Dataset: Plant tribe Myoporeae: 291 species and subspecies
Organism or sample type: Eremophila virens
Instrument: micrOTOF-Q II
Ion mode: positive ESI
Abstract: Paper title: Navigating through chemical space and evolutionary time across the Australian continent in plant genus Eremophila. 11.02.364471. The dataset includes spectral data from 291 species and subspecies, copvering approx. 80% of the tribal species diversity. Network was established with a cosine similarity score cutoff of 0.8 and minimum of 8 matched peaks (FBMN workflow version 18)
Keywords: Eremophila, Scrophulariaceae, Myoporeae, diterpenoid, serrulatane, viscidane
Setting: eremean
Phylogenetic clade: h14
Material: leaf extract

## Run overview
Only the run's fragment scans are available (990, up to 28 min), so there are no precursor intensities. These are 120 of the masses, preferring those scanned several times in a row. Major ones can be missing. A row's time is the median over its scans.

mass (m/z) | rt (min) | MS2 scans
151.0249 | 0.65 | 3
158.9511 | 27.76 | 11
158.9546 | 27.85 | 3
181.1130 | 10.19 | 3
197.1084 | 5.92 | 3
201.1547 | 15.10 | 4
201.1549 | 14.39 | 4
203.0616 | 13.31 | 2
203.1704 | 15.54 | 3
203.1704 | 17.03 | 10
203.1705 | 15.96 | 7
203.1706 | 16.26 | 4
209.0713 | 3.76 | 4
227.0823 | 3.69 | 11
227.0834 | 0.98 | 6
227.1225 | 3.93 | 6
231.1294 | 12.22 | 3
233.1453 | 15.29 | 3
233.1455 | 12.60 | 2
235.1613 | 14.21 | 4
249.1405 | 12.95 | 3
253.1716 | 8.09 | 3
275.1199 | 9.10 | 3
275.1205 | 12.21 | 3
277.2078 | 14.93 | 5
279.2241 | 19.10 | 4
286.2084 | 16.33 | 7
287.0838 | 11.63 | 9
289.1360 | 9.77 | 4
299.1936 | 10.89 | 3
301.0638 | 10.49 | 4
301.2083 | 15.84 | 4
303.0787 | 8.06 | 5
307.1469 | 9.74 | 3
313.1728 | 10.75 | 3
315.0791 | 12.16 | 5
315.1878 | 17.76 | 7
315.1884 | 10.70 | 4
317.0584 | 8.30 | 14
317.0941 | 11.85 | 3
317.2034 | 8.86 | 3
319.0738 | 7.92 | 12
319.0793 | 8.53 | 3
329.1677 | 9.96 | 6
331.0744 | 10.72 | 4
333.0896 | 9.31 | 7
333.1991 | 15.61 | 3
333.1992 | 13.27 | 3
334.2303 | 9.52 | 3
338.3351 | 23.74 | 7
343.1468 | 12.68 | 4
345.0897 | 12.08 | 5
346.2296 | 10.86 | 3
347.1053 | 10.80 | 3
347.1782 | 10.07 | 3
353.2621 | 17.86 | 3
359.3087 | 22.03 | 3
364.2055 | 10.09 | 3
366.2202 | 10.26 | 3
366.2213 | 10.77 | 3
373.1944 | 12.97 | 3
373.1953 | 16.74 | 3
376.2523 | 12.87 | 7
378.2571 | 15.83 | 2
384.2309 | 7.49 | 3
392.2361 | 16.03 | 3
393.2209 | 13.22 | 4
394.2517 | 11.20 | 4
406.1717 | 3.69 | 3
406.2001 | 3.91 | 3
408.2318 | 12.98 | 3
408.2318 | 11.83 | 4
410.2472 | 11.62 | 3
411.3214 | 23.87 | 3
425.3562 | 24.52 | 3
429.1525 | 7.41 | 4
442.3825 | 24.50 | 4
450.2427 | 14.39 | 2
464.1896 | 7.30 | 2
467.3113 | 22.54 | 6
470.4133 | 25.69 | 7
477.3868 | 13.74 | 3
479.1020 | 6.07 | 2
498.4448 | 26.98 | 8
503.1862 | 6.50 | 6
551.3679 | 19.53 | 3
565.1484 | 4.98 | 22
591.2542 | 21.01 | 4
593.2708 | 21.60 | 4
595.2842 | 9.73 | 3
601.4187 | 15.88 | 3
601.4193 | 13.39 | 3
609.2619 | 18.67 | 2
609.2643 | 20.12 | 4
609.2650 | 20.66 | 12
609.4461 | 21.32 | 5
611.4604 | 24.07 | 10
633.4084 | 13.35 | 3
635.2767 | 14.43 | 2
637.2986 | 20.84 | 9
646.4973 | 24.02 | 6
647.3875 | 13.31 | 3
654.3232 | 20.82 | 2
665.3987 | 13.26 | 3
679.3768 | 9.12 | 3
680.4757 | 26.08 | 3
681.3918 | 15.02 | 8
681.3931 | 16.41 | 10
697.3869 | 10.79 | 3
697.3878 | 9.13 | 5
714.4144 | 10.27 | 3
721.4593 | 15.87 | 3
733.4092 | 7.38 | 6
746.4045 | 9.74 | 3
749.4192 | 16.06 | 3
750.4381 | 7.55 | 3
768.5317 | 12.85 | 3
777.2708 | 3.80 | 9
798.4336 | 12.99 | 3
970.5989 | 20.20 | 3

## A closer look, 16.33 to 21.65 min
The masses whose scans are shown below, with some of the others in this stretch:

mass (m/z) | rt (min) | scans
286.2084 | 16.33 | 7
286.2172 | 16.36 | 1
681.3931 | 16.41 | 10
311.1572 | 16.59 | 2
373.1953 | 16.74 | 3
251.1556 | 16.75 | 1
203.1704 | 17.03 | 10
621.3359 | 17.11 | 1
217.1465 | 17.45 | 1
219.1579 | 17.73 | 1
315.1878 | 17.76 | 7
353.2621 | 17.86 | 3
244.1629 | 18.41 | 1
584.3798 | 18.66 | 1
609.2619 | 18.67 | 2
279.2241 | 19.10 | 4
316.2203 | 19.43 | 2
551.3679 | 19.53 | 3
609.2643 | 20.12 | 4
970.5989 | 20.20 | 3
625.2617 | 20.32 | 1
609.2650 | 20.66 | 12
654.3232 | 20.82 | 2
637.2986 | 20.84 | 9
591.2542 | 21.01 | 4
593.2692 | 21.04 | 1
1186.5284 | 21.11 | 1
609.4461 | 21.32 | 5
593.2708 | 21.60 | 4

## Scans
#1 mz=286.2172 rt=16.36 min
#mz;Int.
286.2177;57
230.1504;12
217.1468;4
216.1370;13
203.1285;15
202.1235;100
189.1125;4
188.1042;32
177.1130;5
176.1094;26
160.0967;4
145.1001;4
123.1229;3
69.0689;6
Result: Tentative composition C19H28NO+. (p = 0.74).
Fragment ions:
  69.0689 C5H9+
  145.1001 C11H13+ (loss of C8H15NO)
  202.1235 C13H16NO+ (loss of C6H12)
  216.1370 C14H18NO+ (loss of C5H10)
  286.2177 precursor

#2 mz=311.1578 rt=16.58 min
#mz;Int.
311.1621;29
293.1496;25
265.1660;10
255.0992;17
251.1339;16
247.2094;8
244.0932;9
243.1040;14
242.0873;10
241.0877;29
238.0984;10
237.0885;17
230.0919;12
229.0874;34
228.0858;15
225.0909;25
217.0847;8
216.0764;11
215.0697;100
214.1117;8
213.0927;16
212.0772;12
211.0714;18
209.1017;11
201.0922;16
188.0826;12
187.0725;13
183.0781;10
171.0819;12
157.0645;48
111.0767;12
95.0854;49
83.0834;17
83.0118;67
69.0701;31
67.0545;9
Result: Likely calcium adduct ion: CaC15H27O4+. (p = 0.54)

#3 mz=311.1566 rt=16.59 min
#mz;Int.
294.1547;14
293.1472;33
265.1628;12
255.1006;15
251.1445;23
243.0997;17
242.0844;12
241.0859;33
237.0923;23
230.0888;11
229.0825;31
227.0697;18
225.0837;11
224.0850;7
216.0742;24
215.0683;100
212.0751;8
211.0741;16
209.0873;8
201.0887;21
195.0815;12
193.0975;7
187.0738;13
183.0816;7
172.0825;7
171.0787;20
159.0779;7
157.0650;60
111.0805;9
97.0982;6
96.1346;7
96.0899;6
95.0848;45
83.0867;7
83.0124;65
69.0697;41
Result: Likely calcium adduct ion: CaC15H27O4+. (p = 0.54)

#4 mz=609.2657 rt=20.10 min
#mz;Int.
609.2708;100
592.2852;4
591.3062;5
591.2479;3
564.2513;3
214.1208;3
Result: Tentative composition C32H42NaO10+. This scan alone may not settle the call.

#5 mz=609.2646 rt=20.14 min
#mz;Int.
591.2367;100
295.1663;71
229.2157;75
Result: Tentative composition C32H42NaO10+. This scan alone may not settle the call. (p = 0.83).
Fragment ions:
  229.2157 C14H29O2+

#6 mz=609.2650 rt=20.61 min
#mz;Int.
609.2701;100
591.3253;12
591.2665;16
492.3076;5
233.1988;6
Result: Tentative composition C32H42NaO10+. This scan alone may not settle the call.

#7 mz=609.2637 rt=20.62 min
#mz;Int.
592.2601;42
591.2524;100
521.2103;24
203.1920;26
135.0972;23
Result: Tentative composition C32H42NaO10+. This scan alone may not settle the call. (p = 0.74).
Fragment ions:
  591.2524 C32H40NaO9+ (loss of H2O)

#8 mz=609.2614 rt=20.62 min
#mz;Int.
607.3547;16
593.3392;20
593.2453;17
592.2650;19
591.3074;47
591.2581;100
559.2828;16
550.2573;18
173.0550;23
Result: Tentative composition C32H42NaO10+. This scan alone may not settle the call.

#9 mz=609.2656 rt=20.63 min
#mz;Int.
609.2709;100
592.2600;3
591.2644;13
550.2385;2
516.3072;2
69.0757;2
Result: Tentative composition C32H42NaO10+. This scan alone may not settle the call.

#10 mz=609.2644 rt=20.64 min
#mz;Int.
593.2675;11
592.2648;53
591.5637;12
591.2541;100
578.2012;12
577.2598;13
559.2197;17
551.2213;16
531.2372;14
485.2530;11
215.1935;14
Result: Tentative composition C32H42NaO10+. This scan alone may not settle the call. (p = 0.74).
Fragment ions:
  591.2541 C32H40NaO9+ (loss of H2O)

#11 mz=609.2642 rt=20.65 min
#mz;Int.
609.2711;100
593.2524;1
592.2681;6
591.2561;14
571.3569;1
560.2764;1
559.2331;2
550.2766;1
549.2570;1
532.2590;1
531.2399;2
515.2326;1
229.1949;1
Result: Tentative composition C32H42NaO10+. This scan alone may not settle the call. (p = 0.76).
Fragment ions:
  515.2326 C28H35O9+ (loss of C4H7NaO)
  591.2561 C32H40NaO9+ (loss of H2O)
  609.2711 precursor

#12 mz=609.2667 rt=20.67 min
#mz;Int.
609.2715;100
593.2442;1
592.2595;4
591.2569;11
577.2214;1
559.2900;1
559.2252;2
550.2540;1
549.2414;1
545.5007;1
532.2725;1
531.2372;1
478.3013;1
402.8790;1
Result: Tentative composition C32H42NaO10+. This scan alone may not settle the call. (p = 0.73).
Fragment ions:
  549.2414 C30H38NaO8+ (loss of C2H4O2)
  591.2569 C32H40NaO9+ (loss of H2O)
  609.2715 precursor

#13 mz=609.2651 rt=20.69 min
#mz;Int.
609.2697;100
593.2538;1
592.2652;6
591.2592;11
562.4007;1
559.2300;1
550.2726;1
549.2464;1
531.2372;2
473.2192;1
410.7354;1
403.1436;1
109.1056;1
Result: Tentative composition C32H42NaO10+. This scan alone may not settle the call. (p = 0.77).
Fragment ions:
  549.2464 C30H38NaO8+ (loss of C2H4O2)
  591.2592 C32H40NaO9+ (loss of H2O)
  609.2697 precursor

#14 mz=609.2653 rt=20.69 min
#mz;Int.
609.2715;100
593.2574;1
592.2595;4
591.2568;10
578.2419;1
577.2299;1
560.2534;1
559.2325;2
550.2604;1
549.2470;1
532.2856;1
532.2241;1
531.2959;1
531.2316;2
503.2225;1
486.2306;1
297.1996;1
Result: Tentative composition C32H42NaO10+. This scan alone may not settle the call. (p = 0.74).
Fragment ions:
  591.2568 C32H40NaO9+ (loss of H2O)
  609.2715 precursor

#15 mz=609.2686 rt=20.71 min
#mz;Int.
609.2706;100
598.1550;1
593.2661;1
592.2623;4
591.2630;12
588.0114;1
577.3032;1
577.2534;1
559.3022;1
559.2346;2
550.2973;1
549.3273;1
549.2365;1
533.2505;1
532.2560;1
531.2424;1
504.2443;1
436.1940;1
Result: Tentative composition C32H42NaO10+. This scan alone may not settle the call.

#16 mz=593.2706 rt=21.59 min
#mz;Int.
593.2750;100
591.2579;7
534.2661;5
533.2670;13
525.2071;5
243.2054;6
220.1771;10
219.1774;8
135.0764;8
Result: Tentative composition C32H42NaO9+. This scan alone may not settle the call. (p = 0.80).
Fragment ions:
  135.0764 C7H12NaO+
  525.2071 C27H34NaO9+ (loss of C5H8)
  593.2750 precursor

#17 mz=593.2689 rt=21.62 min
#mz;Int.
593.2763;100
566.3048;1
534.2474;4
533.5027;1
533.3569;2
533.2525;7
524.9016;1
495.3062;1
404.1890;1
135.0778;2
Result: Tentative composition C32H42NaO9+. This scan alone may not settle the call.

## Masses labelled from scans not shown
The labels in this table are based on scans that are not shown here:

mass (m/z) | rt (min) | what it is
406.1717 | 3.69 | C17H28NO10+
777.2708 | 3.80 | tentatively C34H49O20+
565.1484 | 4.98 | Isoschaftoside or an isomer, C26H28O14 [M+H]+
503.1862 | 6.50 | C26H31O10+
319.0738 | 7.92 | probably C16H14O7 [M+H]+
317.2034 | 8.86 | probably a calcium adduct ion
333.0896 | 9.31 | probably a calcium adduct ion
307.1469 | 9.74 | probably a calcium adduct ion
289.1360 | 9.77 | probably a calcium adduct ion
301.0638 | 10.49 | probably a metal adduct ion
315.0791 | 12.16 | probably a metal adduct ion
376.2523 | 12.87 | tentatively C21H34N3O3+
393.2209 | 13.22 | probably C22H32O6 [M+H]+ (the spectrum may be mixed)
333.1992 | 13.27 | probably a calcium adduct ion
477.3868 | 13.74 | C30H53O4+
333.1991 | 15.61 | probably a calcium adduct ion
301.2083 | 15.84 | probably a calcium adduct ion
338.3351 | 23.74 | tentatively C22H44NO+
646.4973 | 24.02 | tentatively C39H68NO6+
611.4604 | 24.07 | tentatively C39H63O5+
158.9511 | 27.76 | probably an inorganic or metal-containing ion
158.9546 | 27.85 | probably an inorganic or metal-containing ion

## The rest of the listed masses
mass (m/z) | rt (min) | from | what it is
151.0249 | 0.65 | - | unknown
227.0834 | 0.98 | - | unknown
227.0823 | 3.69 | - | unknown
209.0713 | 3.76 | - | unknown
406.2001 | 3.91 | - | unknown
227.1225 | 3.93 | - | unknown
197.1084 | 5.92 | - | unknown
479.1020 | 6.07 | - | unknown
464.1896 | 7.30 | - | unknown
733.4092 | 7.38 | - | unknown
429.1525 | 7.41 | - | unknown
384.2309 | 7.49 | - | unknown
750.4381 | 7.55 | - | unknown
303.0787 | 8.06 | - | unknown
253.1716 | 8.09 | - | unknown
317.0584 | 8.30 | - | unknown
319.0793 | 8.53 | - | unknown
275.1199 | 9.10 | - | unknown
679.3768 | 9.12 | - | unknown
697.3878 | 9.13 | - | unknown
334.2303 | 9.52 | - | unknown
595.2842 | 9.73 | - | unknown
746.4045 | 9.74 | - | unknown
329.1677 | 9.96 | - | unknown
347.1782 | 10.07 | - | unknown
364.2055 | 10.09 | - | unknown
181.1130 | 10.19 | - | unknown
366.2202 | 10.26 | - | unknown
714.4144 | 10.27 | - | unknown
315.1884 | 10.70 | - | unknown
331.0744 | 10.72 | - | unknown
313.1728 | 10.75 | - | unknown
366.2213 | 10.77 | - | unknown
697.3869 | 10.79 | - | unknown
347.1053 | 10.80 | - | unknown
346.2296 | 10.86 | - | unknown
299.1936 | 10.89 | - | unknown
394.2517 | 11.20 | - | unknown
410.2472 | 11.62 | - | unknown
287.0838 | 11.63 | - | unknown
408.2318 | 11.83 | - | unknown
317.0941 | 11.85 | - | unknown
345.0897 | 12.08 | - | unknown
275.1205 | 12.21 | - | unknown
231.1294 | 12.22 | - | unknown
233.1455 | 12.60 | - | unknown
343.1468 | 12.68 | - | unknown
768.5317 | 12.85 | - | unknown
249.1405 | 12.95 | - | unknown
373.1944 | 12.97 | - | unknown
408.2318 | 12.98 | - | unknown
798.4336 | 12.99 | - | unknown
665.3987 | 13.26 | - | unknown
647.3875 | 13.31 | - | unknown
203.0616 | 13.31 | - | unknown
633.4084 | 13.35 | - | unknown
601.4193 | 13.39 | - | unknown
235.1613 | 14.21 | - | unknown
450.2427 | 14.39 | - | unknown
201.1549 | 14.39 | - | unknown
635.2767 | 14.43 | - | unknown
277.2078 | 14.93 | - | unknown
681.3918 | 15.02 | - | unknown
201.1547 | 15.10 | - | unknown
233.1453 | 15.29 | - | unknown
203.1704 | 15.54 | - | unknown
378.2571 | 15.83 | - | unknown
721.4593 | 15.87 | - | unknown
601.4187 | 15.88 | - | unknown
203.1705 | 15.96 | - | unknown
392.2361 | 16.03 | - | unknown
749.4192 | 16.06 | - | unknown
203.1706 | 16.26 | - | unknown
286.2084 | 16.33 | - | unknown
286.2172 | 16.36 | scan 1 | tentatively C19H28NO+
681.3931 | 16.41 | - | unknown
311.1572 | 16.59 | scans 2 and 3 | probably a calcium adduct ion
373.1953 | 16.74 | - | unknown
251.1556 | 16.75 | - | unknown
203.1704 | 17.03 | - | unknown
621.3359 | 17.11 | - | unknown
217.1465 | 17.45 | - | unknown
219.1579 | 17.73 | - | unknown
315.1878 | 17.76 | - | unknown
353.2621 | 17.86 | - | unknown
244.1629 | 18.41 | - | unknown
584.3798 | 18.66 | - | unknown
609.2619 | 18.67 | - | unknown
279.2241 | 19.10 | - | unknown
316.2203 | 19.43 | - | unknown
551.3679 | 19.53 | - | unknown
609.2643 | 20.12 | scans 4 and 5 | tentatively C32H42NaO10+
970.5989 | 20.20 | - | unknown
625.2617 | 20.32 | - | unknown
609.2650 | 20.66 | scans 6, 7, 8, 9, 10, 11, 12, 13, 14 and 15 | tentatively C32H42NaO10+
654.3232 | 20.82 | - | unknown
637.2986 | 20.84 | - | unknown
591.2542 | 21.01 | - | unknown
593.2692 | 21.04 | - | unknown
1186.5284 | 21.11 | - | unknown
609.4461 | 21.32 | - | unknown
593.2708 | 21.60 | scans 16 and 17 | tentatively C32H42NaO9+
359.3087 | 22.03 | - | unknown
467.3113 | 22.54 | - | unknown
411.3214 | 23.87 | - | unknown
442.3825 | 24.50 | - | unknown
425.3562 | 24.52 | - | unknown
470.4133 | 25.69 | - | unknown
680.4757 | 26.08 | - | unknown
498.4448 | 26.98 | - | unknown